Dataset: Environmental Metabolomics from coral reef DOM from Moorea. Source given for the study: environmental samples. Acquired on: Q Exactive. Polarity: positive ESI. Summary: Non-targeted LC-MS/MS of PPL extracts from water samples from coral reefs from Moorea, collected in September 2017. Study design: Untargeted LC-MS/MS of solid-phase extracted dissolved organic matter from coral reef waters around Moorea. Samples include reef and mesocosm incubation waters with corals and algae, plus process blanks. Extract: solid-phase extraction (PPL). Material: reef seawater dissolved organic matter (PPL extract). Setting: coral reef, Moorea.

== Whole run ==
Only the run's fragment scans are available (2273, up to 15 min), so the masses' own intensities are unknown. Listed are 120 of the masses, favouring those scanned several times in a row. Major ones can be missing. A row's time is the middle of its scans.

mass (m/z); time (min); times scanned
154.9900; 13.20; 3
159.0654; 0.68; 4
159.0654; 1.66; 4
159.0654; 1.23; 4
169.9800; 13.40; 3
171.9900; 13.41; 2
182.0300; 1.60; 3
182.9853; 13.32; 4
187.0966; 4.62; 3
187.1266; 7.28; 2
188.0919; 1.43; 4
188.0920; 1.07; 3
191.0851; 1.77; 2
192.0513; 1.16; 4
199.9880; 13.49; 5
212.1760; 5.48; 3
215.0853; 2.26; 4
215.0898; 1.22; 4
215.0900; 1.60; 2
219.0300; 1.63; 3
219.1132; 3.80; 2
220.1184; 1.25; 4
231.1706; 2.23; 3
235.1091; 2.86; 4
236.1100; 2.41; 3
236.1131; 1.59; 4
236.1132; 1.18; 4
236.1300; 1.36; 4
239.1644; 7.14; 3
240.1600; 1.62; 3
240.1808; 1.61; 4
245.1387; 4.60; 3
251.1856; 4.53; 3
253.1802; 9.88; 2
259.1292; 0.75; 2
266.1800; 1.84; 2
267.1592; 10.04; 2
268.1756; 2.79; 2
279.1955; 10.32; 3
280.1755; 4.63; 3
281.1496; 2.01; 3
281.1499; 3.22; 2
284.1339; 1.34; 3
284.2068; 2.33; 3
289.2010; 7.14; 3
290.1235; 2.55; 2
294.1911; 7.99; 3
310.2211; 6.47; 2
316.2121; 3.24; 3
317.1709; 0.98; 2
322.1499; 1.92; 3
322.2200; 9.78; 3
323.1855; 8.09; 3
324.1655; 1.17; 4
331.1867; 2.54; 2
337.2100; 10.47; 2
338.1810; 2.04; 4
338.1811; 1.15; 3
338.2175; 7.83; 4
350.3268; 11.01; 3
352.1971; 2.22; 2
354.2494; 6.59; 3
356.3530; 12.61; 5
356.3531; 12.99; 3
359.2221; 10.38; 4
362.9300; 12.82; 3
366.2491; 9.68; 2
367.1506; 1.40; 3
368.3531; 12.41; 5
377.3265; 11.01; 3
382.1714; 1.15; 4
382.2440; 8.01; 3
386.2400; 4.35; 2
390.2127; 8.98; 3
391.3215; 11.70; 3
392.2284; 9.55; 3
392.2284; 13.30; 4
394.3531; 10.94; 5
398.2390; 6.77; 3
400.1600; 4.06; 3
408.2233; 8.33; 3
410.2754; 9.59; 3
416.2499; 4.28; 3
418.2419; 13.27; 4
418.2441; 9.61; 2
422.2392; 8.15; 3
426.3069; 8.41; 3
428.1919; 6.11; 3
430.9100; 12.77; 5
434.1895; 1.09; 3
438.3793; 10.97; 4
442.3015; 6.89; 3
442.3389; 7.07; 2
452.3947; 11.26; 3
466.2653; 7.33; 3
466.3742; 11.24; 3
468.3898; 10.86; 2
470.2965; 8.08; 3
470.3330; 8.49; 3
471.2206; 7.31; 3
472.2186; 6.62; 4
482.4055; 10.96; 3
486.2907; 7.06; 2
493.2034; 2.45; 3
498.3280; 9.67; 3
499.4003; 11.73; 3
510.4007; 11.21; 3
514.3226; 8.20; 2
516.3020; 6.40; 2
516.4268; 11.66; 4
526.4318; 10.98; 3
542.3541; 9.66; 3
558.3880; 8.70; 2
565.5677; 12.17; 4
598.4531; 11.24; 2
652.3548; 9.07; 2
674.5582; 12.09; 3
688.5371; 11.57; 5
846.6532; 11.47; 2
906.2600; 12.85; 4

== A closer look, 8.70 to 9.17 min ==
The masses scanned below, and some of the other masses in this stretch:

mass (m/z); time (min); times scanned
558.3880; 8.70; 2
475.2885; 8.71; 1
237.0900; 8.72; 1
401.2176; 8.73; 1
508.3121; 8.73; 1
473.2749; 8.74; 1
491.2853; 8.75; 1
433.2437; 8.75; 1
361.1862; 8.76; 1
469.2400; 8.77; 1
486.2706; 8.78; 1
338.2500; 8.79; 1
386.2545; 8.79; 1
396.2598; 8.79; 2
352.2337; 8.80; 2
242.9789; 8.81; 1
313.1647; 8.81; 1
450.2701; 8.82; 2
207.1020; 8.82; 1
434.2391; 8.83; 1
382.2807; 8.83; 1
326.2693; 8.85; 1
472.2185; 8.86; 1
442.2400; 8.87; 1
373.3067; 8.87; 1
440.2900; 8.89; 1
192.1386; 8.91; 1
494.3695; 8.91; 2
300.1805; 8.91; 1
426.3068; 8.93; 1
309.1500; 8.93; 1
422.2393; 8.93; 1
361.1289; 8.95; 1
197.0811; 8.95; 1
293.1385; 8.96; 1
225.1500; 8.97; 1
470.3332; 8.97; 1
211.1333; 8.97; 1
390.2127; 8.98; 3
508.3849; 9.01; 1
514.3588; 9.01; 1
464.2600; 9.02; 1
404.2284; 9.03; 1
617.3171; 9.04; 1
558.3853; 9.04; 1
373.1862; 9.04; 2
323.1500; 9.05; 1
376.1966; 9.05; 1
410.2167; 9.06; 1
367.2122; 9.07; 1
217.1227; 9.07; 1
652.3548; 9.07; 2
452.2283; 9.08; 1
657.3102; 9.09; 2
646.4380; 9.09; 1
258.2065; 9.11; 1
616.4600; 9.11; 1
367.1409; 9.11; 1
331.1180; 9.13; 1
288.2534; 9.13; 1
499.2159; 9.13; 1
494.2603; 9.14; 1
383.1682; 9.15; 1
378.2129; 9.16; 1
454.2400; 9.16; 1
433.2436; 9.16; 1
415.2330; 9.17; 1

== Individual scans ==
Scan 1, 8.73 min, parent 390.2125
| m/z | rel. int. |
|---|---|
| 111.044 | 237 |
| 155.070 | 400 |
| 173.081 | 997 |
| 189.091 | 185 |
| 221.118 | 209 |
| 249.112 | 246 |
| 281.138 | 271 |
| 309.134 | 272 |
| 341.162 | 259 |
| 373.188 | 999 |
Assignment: Ion C18H32NO8+, likely [M+NH4]+ of C18H28O8; structure open. This scan alone may not settle the call. (p = 0.83).
Peak formulas, by exact mass: m/z 111.044 C6H7O2+; m/z 155.070 C8H11O3+; m/z 173.081 C8H13O4+; m/z 189.091 C12H13O2+; m/z 281.138 C15H21O5+; m/z 309.134 C16H21O6+

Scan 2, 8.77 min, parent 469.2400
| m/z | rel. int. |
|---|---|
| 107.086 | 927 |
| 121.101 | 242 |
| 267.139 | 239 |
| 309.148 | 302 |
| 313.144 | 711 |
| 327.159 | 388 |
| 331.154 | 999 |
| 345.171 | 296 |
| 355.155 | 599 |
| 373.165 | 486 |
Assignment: Tentative composition C22H38NaO9+. This scan alone may not settle the call. (p = 0.67).
Peak formulas, by exact mass: m/z 107.086 C8H11+; m/z 121.101 C9H13+; m/z 313.144 C19H21O4+; m/z 327.159 C20H23O4+; m/z 331.154 C19H23O5+; m/z 345.171 C20H25O5+

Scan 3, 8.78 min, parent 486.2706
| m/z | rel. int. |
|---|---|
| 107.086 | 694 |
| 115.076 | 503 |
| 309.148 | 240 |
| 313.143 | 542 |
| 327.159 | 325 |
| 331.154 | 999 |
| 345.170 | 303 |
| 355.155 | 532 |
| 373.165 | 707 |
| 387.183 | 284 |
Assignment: Tentative composition C24H40NO9+. This scan alone may not settle the call. (p = 0.78).
Peak formulas, by exact mass: m/z 107.086 C8H11+; m/z 115.076 C6H11O2+; m/z 355.155 C21H23O5+; m/z 373.165 C21H25O6+

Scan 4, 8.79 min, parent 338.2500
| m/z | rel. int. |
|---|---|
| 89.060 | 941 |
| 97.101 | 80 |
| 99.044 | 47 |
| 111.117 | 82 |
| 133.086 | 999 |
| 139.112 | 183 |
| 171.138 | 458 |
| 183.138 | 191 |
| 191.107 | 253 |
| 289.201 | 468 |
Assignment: Small ions: 139.112 C9H15O+, 133.086 C6H13O3+, 111.117 C8H15+, 97.101 C7H13+, 89.060 C4H9O2+. Commonly read as 133.086 (polyethylene glycol unit), 89.060 (polyethylene glycol unit), though other structures fit. Formula: undetermined. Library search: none.

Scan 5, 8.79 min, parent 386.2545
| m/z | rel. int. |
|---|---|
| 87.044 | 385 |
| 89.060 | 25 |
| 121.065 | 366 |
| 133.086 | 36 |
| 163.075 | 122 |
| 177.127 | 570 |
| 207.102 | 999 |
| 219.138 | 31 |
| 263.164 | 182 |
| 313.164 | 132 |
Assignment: Likely Cc1cc(CCC(=O)OCCOCCOCCO)cc(C(C)(C)C)c1O (C20H32O6, [M+NH4]+). (p = 0.80). Likely class: Benzene and substituted derivatives.
Peak formulas, by exact mass: m/z 87.044 C4H7O2+; m/z 121.065 C8H9O+; m/z 163.075 C10H11O2+; m/z 177.127 C12H17O+ (piece *Cc1cc(C)c(O)c(C(C)(C)C)c1); m/z 207.102 C12H15O3+; m/z 313.164 C16H25O6+ (piece *c1cc(CCC(=O)OCCOCCOCCO)cc(C)c1O)
Ranked candidates for C20H32O6 [M+NH4]+: Cc1cc(CCC(=O)OCCOCCOCCO)cc(C(C)(C)C)c1O, p=0.80; other, p=0.20

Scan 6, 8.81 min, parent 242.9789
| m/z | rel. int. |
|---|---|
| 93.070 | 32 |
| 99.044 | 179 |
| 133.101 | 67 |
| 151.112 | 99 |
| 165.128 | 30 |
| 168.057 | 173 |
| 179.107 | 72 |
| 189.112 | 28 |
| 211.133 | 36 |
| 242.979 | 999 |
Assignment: Formula: undetermined. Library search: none.

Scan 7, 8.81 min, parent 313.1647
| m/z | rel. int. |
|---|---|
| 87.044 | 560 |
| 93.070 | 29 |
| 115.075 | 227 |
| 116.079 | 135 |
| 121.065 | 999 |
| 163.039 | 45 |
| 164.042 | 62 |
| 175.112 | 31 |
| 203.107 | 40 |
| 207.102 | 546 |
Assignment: Ion C16H25O6+, likely [M+H]+ of C16H24O6; structure open. (p = 0.82).
Peak formulas, by exact mass: m/z 87.044 C4H7O2+; m/z 115.075 C6H11O2+; m/z 121.065 C8H9O+; m/z 163.039 C9H7O3+; m/z 207.102 C12H15O3+
Ranked candidates for C16H24O6 [M+H]+: COc1ccc(CCC(=O)OCCOCCOCCO)cc1 (in silico), p=0.16; other, p=0.84

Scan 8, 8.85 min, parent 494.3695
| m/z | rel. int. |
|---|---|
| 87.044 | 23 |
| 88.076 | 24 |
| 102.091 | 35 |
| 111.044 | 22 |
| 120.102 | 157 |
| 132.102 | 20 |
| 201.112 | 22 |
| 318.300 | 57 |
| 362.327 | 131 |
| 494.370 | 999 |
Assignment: Precursor loses C5H8O4 to 362.327. Tentative formulas, best first: C25H52NO8+ 0.79. Assuming C25H52NO8+: assigned product ions: 362.327 C20H44NO4+, 318.300 C18H40NO3+, 201.112 C10H17O4+, 111.044 C6H7O2+, 87.044 C4H7O2+. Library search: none.

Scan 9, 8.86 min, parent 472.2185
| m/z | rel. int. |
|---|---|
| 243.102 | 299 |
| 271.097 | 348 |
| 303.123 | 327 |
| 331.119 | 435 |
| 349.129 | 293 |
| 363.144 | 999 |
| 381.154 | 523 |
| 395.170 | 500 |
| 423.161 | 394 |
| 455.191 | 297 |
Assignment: Ion C22H34NO10+, likely [M+NH4]+ of C22H30O10; structure open. (p = 0.98).
Peak formulas, by exact mass: m/z 243.102 C15H15O3+; m/z 363.144 C19H23O7+; m/z 381.154 C19H25O8+ loss of C3H9NO2; m/z 395.170 C20H27O8+ loss of C2H7NO2; m/z 455.191 C22H31O10+ loss of NH3

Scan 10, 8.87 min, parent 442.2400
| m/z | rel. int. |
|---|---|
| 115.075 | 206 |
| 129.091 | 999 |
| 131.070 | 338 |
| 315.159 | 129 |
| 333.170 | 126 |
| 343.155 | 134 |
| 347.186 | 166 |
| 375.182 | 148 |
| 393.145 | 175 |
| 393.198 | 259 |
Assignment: Small ions: 131.070 C6H11O3+, 129.091 C7H13O2+, 115.075 C6H11O2+. Formula: undetermined. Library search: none.

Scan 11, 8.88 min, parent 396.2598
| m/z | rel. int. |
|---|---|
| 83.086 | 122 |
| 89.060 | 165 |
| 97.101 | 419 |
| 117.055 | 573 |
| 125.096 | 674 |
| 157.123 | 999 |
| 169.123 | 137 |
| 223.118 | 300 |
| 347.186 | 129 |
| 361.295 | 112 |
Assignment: Ion C18H38NO8+, likely [M+NH4]+ of C18H34O8; structure open. (p = 0.97).
Peak formulas, by exact mass: m/z 83.086 C6H11+; m/z 89.060 C4H9O2+; m/z 97.101 C7H13+; m/z 117.055 C5H9O3+; m/z 125.096 C8H13O+; m/z 157.123 C9H17O2+; m/z 169.123 C10H17O2+; m/z 223.118 C9H19O6+

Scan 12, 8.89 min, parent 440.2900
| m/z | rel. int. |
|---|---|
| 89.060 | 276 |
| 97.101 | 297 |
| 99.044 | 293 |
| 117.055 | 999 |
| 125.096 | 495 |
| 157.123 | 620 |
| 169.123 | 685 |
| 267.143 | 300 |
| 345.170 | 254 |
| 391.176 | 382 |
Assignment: Small ions: 169.123 C10H17O2+, 157.123 C9H17O2+, 125.096 C8H13O+, 117.055 C5H9O3+, 99.044 C5H7O2+, 97.101 C7H13+, 89.060 C4H9O2+. Commonly read as 89.060 (polyethylene glycol unit), though other structures fit. Formula: undetermined. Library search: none.

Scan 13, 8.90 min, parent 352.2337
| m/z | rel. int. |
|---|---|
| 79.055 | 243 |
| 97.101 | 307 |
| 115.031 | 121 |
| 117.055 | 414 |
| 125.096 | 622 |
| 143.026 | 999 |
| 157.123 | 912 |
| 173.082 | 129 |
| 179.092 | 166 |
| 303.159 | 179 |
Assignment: Ion C16H34NO7+, likely [M+NH4]+ of C16H30O7; structure open. (p = 0.94).
Peak formulas, by exact mass: m/z 79.055 C6H7+; m/z 97.101 C7H13+; m/z 117.055 C5H9O3+; m/z 125.096 C8H13O+; m/z 157.123 C9H17O2+; m/z 173.082 C8H13O4+; m/z 179.092 C7H15O5+

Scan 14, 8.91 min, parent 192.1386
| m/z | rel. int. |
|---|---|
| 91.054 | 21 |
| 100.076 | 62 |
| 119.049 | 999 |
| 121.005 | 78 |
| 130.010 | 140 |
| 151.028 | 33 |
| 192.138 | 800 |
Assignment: Composition C12H18NO+; not identified further. (p = 1.00). Likely class: Benzene and substituted derivatives.
Peak formulas, by exact mass: m/z 100.076 C5H10NO+ loss of C7H8; m/z 119.049 C8H7O+ loss of C4H11N; m/z 192.138 precursor

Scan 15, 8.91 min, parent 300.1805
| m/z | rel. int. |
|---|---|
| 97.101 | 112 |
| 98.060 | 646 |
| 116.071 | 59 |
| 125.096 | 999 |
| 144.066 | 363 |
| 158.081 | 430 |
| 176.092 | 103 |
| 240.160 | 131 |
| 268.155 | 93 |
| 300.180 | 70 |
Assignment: Composition C15H26NO5+; not identified further. (p = 1.00). Likely class: Carboxylic acids and derivatives.
Peak formulas, by exact mass: m/z 97.101 C7H13+; m/z 98.060 C5H8NO+; m/z 116.071 C5H10NO2+; m/z 125.096 C8H13O+; m/z 144.066 C6H10NO3+; m/z 158.081 C7H12NO3+; m/z 176.092 C7H14NO4+; m/z 240.160 C13H22NO3+ loss of C2H4O2; m/z 268.155 C14H22NO4+ loss of CH4O; m/z 300.180 precursor

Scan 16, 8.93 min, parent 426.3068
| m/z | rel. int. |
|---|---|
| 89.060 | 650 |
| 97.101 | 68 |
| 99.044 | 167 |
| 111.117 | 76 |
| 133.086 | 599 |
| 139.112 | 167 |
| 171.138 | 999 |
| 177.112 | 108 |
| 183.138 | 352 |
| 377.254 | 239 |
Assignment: Ion C20H44NO8+, likely [M+NH4]+ of C20H40O8; structure open. (p = 0.99).
Peak formulas, by exact mass: m/z 89.060 C4H9O2+; m/z 97.101 C7H13+; m/z 99.044 C5H7O2+; m/z 111.117 C8H15+; m/z 133.086 C6H13O3+; m/z 139.112 C9H15O+; m/z 171.138 C10H19O2+; m/z 177.112 C8H17O4+; m/z 183.138 C11H19O2+; m/z 377.254 C19H37O7+

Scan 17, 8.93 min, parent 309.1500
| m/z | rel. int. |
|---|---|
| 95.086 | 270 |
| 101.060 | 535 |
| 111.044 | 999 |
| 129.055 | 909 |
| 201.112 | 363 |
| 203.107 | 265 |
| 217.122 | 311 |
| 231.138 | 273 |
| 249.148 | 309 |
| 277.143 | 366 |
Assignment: Small ions: 129.055 C6H9O3+, 111.044 C6H7O2+, 101.060 C5H9O2+, 95.086 C7H11+. Formula: undetermined. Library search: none.

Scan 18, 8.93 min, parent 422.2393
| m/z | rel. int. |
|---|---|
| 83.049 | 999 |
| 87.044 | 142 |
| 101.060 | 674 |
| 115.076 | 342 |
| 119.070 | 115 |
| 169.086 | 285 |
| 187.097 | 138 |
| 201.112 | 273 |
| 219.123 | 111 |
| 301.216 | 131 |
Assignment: Ion C19H36NO9+, likely [M+NH4]+ of C19H32O9; structure open. (p = 0.92).
Peak formulas, by exact mass: m/z 83.049 C5H7O+; m/z 87.044 C4H7O2+; m/z 101.060 C5H9O2+; m/z 115.076 C6H11O2+; m/z 119.070 C5H11O3+; m/z 169.086 C9H13O3+; m/z 187.097 C9H15O4+; m/z 201.112 C10H17O4+; m/z 219.123 C10H19O5+

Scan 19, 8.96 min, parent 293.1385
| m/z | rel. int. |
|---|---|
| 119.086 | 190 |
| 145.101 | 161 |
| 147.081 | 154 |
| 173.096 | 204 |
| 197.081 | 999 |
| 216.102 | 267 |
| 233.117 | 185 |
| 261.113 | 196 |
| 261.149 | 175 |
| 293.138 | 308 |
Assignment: Tentative composition C16H21O5+. (p = 0.80).
Peak formulas, by exact mass: m/z 119.086 C9H11+; m/z 145.101 C11H13+; m/z 147.081 C10H11O+; m/z 173.096 C12H13O+; m/z 197.081 C10H13O4+ loss of C6H8O; m/z 233.117 C14H17O3+ loss of C2H4O2; m/z 261.113 C15H17O4+ loss of CH4O; m/z 293.138 precursor
Ranked candidates for C16H20O5 [M+H]+: COC(=O)CC1C(C)=CCC2C(=O)C=C(OC)C(=O)C21C, p=0.09; CC(=O)OC1C2CC(=O)OC2CC(C)C2C=CC(=O)C21C, p=0.04; CC(=O)OC1CC2(C)OC23CC=C(C)C3C2OC(=O)CC12, p=0.03; other, p=0.84

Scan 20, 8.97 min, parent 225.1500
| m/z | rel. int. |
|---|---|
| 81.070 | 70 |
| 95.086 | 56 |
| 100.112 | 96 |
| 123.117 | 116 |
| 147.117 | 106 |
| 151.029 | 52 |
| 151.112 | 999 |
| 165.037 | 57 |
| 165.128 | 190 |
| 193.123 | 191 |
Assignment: Precursor loses CH4O to 193.123, C2H4O2 to 165.128. Small ions: 165.128 C11H17O+, 151.112 C10H15O+, 147.117 C11H15+, 123.117 C9H15+, 95.086 C7H11+, 81.070 C6H9+. Formula: undetermined. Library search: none.

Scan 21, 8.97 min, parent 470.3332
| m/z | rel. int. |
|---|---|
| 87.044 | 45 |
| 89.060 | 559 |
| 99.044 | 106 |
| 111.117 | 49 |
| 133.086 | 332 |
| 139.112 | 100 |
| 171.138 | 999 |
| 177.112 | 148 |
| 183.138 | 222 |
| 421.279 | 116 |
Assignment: Ion C22H48NO9+, likely [M+NH4]+ of C22H44O9; structure open. (p = 0.99).
Peak formulas, by exact mass: m/z 87.044 C4H7O2+; m/z 89.060 C4H9O2+; m/z 99.044 C5H7O2+; m/z 111.117 C8H15+; m/z 133.086 C6H13O3+; m/z 139.112 C9H15O+; m/z 171.138 C10H19O2+; m/z 177.112 C8H17O4+; m/z 183.138 C11H19O2+; m/z 421.279 C21H41O8+

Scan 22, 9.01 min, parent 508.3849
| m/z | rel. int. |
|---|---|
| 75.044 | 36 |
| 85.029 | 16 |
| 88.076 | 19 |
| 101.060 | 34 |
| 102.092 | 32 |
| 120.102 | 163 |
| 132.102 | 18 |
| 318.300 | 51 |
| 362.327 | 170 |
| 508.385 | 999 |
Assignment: Precursor loses C6H10O4 to 362.327. Tentative formulas, best first: C26H54NO8+ 0.89. Assuming C26H54NO8+: assigned ions: 362.327 C20H44NO4+, 318.300 C18H40NO3+, 101.060 C5H9O2+, 85.029 C4H5O2+, 75.044 C3H7O2+. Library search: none.

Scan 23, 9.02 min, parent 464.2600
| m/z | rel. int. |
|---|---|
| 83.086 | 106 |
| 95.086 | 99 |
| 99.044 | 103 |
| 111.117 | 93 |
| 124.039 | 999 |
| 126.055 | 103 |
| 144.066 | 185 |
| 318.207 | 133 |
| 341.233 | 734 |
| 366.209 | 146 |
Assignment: Tentative formulas, best first: C22H43NO5PS+ 0.63. If right, neutral C22H42NO5PS, [M+H]+. Assuming C22H43NO5PS+: fragment formulas: 126.055 C6H8NO2+, 124.039 C6H6NO2+, 111.117 C8H15+, 99.044 C5H7O2+, 95.086 C7H11+, 83.086 C6H11+. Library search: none.

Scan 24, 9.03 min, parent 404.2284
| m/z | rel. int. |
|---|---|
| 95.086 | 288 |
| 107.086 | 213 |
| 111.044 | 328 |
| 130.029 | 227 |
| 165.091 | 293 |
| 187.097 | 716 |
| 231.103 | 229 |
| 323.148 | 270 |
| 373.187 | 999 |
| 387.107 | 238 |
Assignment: Tentative composition C19H34NO8+. (p = 0.59).
Peak formulas, by exact mass: m/z 95.086 C7H11+; m/z 107.086 C8H11+; m/z 111.044 C6H7O2+; m/z 165.091 C10H13O2+; m/z 187.097 C9H15O4+; m/z 323.148 C17H23O6+; m/z 373.187 C18H29O8+ loss of CH5N

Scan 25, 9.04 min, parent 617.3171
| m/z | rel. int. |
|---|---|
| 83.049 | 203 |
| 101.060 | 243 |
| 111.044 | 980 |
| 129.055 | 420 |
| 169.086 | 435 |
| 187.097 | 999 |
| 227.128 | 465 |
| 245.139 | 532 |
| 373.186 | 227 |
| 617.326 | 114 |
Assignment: Composition C30H49O13+; not identified further. (p = 0.97).
Peak formulas, by exact mass: m/z 83.049 C5H7O+; m/z 101.060 C5H9O2+; m/z 111.044 C6H7O2+; m/z 129.055 C6H9O3+; m/z 169.086 C9H13O3+; m/z 187.097 C9H15O4+; m/z 227.128 C12H19O4+; m/z 245.139 C12H21O5+; m/z 373.186 C18H29O8+

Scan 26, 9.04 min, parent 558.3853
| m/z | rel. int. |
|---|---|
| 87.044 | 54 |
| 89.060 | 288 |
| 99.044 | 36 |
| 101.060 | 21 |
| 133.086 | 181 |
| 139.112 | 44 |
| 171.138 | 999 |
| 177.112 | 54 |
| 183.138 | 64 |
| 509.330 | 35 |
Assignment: Likely CCCCCCCC(=O)OCCOCCOCCOCCOCCOCCOCCOCCOCCO (C26H52O11, [M+NH4]+). (p = 0.71). Likely class: Fatty Acyls.
Peak formulas, by exact mass: m/z 87.044 C4H7O2+; m/z 89.060 C4H9O2+ (piece *CCOCCO); m/z 133.086 C6H13O3+ (piece *CCOCCOCCO); m/z 139.112 C9H15O+; m/z 171.138 C10H19O2+ (piece *CCOC(=O)CCCCCCC); m/z 177.112 C8H17O4+ (piece *CCOCCOCCOCCO); m/z 183.138 C11H19O2+
Ranked candidates for C26H52O11 [M+NH4]+: CCCCCCCC(=O)OCCOCCOCCOCCOCCOCCOCCOCCOCCO, p=0.71; CCCCC(CC)C(=O)OCCOCCOCCOCCOCCOCCOCCOCCOCCO, p=0.05; other, p=0.24

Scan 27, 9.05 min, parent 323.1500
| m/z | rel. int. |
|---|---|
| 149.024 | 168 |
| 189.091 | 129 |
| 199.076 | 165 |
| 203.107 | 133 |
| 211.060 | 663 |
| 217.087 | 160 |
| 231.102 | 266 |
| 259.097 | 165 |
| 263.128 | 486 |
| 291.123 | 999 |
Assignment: Composition C17H23O6+; not identified further. (p = 1.00).
Peak formulas, by exact mass: m/z 149.024 C8H5O3+; m/z 189.091 C12H13O2+; m/z 203.107 C13H15O2+; m/z 211.060 C10H11O5+; m/z 217.087 C13H13O3+; m/z 231.102 C14H15O3+ loss of C3H8O3; m/z 259.097 C15H15O4+; m/z 263.128 C15H19O4+ loss of C2H4O2; m/z 291.123 C16H19O5+ loss of CH4O

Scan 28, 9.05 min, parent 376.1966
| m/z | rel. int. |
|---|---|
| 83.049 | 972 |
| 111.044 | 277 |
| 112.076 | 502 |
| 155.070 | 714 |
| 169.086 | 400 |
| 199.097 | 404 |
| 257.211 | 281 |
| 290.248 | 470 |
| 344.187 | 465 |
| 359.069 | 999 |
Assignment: Tentative composition C17H30NO8+. This scan alone may not settle the call. (p = 0.86).
Peak formulas, by exact mass: m/z 83.049 C5H7O+; m/z 111.044 C6H7O2+; m/z 155.070 C8H11O3+; m/z 169.086 C9H13O3+; m/z 199.097 C10H15O4+; m/z 257.211 C15H29O3+

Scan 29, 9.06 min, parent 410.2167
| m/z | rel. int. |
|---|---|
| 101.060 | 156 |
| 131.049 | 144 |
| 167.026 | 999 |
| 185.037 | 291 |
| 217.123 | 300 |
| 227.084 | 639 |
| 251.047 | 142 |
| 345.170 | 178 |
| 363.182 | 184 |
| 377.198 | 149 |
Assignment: Tentative composition C21H32NO7+. This scan alone may not settle the call. Much of the strong signal is not assigned to this ion.

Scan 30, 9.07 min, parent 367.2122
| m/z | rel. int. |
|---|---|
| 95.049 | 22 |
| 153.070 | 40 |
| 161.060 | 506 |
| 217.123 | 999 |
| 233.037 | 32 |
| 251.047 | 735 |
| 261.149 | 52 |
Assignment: Ion C20H31O6+, likely [M+H]+ of C20H30O6; structure open. (p = 0.75).
Peak formulas, by exact mass: m/z 153.070 C12H9+; m/z 161.060 C10H9O2+; m/z 217.123 C14H17O2+; m/z 261.149 C16H21O3+

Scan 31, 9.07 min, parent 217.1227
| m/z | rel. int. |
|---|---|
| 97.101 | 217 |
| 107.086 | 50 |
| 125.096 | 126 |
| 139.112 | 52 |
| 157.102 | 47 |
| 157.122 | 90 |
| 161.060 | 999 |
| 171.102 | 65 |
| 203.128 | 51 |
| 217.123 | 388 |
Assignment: Composition C14H17O2+; not identified further. (p = 1.00).
Peak formulas, by exact mass: m/z 97.101 C7H13+; m/z 107.086 C8H11+; m/z 125.096 C8H13O+ loss of C6H4O; m/z 157.102 C12H13+ loss of C2H4O2; m/z 161.060 C10H9O2+ loss of C4H8; m/z 217.123 precursor

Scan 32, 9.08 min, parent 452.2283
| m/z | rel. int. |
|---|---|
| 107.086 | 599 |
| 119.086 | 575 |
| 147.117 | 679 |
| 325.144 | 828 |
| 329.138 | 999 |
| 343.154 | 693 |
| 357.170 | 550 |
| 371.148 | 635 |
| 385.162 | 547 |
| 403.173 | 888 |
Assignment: Ion C23H34NO8+, likely [M+NH4]+ of C23H30O8; structure open. (p = 0.98).
Peak formulas, by exact mass: m/z 107.086 C8H11+; m/z 119.086 C9H11+; m/z 147.117 C11H15+; m/z 325.144 C20H21O4+; m/z 343.154 C20H23O5+; m/z 357.170 C21H25O5+

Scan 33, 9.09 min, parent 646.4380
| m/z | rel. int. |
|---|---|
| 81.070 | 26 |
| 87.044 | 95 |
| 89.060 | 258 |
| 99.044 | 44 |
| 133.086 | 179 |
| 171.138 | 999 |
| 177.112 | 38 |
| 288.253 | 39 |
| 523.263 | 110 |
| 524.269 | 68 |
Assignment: [M+NH4]+ of C30H60O13; best candidate, uncertain: CCCCCCCC(=O)OCCOCCOCCOCCOCCOCCOCCOCCOCCOCCOCCO. (p = 0.68). Likely class: Fatty Acyls. This scan alone may not settle the call.
Peak formulas, by exact mass: m/z 87.044 C4H7O2+; m/z 89.060 C4H9O2+; m/z 99.044 C5H7O2+; m/z 133.086 C6H13O3+; m/z 171.138 C10H19O2+
Ranked candidates for C30H60O13 [M+NH4]+: CCCCCCCC(=O)OCCOCCOCCOCCOCCOCCOCCOCCOCCOCCOCCO, p=0.68; CCCCC(CC)C(=O)OCCOCCOCCOCCOCCOCCOCCOCCOCCOCCOCCO, p=0.07; other, p=0.25

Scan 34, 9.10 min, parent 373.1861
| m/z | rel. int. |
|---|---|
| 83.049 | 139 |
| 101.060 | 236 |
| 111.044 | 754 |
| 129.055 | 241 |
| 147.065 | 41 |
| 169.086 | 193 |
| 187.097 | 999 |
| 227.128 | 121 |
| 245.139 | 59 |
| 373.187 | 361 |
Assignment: This mass peaks at the same time as that of scan 1, and the two masses fit one molecule, C18H28O8, as [M+NH4]+ there and [M+H]+ here. So this ion is probably C18H29O8+.
Peak formulas, by exact mass: m/z 83.049 C5H7O+; m/z 101.060 C5H9O2+; m/z 111.044 C6H7O2+; m/z 129.055 C6H9O3+; m/z 147.065 C6H11O4+; m/z 169.086 C9H13O3+; m/z 187.097 C9H15O4+; m/z 227.128 C12H19O4+; m/z 245.139 C12H21O5+; m/z 373.187 precursor

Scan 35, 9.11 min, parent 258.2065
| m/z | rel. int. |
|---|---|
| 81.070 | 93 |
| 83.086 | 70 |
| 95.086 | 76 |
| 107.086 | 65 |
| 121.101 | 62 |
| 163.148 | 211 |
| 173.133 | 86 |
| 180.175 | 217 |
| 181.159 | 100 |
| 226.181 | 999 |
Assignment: Composition C14H28NO3+; not identified further. (p = 1.00). Likely class: Fatty Acyls.
Peak formulas, by exact mass: m/z 81.070 C6H9+; m/z 83.086 C6H11+; m/z 95.086 C7H11+; m/z 107.086 C8H11+; m/z 121.101 C9H13+; m/z 163.148 C12H19+; m/z 173.133 C13H17+; m/z 180.175 C12H22N+ loss of C2H6O3; m/z 181.159 C12H21O+ loss of C2H7NO2; m/z 226.181 C13H24NO2+ loss of CH4O

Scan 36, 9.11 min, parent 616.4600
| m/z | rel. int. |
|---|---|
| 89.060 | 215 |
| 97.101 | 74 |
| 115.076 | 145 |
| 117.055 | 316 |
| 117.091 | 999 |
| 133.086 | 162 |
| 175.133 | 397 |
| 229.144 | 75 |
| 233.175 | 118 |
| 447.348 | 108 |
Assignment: Small ions: 133.086 C6H13O3+, 117.091 C6H13O2+, 117.055 C5H9O3+, 115.076 C6H11O2+, 97.101 C7H13+, 89.060 C4H9O2+. Commonly read as 133.086 (polyethylene glycol unit), 89.060 (polyethylene glycol unit), though other structures fit. Formula: undetermined. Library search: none.

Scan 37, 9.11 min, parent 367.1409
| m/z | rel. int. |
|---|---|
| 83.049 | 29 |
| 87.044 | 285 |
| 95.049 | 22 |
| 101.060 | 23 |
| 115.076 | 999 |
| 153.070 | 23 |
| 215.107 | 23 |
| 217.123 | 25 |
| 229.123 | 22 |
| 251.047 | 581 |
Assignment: Small ions: 115.076 C6H11O2+, 87.044 C4H7O2+. Formula: undetermined. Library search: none.

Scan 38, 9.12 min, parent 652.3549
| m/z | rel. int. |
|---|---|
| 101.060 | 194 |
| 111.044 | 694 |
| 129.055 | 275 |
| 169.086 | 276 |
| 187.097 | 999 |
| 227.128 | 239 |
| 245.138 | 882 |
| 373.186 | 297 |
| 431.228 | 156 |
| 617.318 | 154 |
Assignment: Ion C30H54NO14+, likely [M+NH4]+ of C30H50O14; structure open. (p = 0.92). Likely class: Carboxylic acids and derivatives.
Peak formulas, by exact mass: m/z 101.060 C5H9O2+; m/z 111.044 C6H7O2+; m/z 129.055 C6H9O3+; m/z 169.086 C9H13O3+; m/z 187.097 C9H15O4+; m/z 227.128 C12H19O4+; m/z 245.138 C12H21O5+; m/z 373.186 C18H29O8+; m/z 431.228 C21H35O9+; m/z 617.318 C30H49O13+ loss of H2O + NH3

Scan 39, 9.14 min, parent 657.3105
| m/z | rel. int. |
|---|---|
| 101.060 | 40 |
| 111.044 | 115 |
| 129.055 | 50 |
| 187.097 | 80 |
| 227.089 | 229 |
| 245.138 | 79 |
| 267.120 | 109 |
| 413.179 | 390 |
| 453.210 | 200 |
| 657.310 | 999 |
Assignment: Comes out with scan 38, and together they fit one molecule, C30H50O14, as [M+NH4]+ there and [M+Na]+ here. The ion is then C30H50NaO14+.
Peak formulas, by exact mass: m/z 101.060 C5H9O2+; m/z 111.044 C6H7O2+; m/z 129.055 C6H9O3+; m/z 187.097 C9H15O4+; m/z 227.089 C9H16NaO5+; m/z 245.138 C12H21O5+; m/z 267.120 C12H20NaO5+; m/z 413.179 C18H30NaO9+; m/z 453.210 C21H34NaO9+; m/z 657.310 precursor

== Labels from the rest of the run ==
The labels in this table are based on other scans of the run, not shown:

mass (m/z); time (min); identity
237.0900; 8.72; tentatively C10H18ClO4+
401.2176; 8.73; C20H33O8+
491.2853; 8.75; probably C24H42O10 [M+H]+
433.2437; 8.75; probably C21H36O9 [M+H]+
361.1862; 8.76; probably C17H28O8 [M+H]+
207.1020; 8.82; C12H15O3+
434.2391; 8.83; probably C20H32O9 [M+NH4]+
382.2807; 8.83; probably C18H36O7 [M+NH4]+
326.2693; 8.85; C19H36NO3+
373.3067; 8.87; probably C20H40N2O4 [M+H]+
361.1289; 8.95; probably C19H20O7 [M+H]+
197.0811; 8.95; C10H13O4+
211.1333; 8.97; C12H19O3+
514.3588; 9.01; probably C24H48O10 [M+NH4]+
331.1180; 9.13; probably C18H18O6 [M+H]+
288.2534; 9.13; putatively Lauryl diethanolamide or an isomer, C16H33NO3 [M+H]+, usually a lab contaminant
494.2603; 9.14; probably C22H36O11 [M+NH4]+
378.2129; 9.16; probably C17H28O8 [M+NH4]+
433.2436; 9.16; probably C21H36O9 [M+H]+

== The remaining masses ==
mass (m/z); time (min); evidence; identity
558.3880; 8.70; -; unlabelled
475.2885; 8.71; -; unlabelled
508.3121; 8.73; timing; probably [M+NH4]+ of the molecule that gives 491.2853 (C24H42O10)
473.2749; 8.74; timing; probably [M+H-H2O]+ of the molecule that gives 491.2853 (C24H42O10)
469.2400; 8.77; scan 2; tentatively C22H38NaO9+
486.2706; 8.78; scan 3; tentatively C24H40NO9+
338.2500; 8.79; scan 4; unlabelled
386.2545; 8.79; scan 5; likely Cc1cc(CCC(=O)OCCOCCOCCO)cc(C(C)(C)C)c1O, C20H32O6 [M+NH4]+, usually a lab contaminant
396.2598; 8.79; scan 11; probably C18H34O8 [M+NH4]+
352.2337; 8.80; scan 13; probably C16H30O7 [M+NH4]+
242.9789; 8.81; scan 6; unlabelled
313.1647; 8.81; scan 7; probably C16H24O6 [M+H]+
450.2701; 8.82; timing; probably [M+NH4]+ of the molecule that gives 433.2437 (C21H36O9)
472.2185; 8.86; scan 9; probably C22H30O10 [M+NH4]+
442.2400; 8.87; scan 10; unlabelled
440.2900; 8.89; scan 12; unlabelled
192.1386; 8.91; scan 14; C12H18NO+
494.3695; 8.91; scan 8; unlabelled
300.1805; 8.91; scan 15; C15H26NO5+
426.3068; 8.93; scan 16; probably C20H40O8 [M+NH4]+, in a PEG-type series, so probably a contaminant
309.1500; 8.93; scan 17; unlabelled
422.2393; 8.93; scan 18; probably C19H32O9 [M+NH4]+
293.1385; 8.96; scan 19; tentatively C16H21O5+
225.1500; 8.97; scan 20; unlabelled
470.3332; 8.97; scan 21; probably C22H44O9 [M+NH4]+, in a PEG-type series, so probably a contaminant
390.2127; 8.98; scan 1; probably C18H28O8 [M+NH4]+
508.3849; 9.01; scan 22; unlabelled
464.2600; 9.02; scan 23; unlabelled
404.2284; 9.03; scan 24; tentatively C19H34NO8+
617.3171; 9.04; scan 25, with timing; probably [M+H-H2O]+ of the molecule that gives 652.3548 (C30H50O14)
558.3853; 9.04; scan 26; likely CCCCCCCC(=O)OCCOCCOCCOCCOCCOCCOCCOCCOCCO, C26H52O11 [M+NH4]+, usually a lab contaminant
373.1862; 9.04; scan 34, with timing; probably [M+H]+ of the molecule that gives 390.2127 (C18H28O8)
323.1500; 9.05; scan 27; C17H23O6+
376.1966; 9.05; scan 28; tentatively C17H30NO8+
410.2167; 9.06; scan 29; tentatively C21H32NO7+ (the spectrum may be mixed)
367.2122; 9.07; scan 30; probably C20H30O6 [M+H]+
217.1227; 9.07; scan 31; C14H17O2+
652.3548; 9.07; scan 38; probably C30H50O14 [M+NH4]+
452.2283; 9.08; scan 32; probably C23H30O8 [M+NH4]+
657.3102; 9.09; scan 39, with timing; probably [M+Na]+ of the molecule that gives 652.3548 (C30H50O14)
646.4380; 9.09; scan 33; tentatively CCCCCCCC(=O)OCCOCCOCCOCCOCCOCCOCCOCCOCCOCCOCCO, C30H60O13 [M+NH4]+, usually a lab contaminant
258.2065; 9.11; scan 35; C14H28NO3+
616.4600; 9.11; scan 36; unlabelled
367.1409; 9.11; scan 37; unlabelled
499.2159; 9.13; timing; probably [M+Na]+ of the molecule that gives 494.2603 (C22H36O11)
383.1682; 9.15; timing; probably [M+Na]+ of the molecule that gives 378.2129 (C17H28O8)
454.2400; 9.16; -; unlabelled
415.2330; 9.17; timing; probably [M+H-H2O]+ of the molecule that gives 433.2436 (C21H36O9)

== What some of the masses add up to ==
- At 8.75 min, 3 masses probably come from one molecule, C24H42O10: 491.2853 [M+H]+, 508.3121 [M+NH4]+ and 473.2749 [M+H-H2O]+.
- At 8.75 min, 2 masses probably come from one molecule, C21H36O9: 433.2437 [M+H]+ and 450.2701 [M+NH4]+.
- At 8.98 min, 2 masses probably come from one molecule, C18H28O8: 390.2127 [M+NH4]+ and 373.1862 [M+H]+.
- At 9.07 min, 3 masses probably come from one molecule, C30H50O14: 652.3548 [M+NH4]+, 657.3102 [M+Na]+ and 617.3171 [M+H-H2O]+.
- At 9.14 min, 2 masses probably come from one molecule, C22H36O11: 494.2603 [M+NH4]+ and 499.2159 [M+Na]+.
- At 9.16 min, 2 masses probably come from one molecule, C17H28O8: 378.2129 [M+NH4]+ and 383.1682 [M+Na]+.
- At 9.16 min, 2 masses probably come from one molecule, C21H36O9: 433.2436 [M+H]+ and 415.2330 [M+H-H2O]+.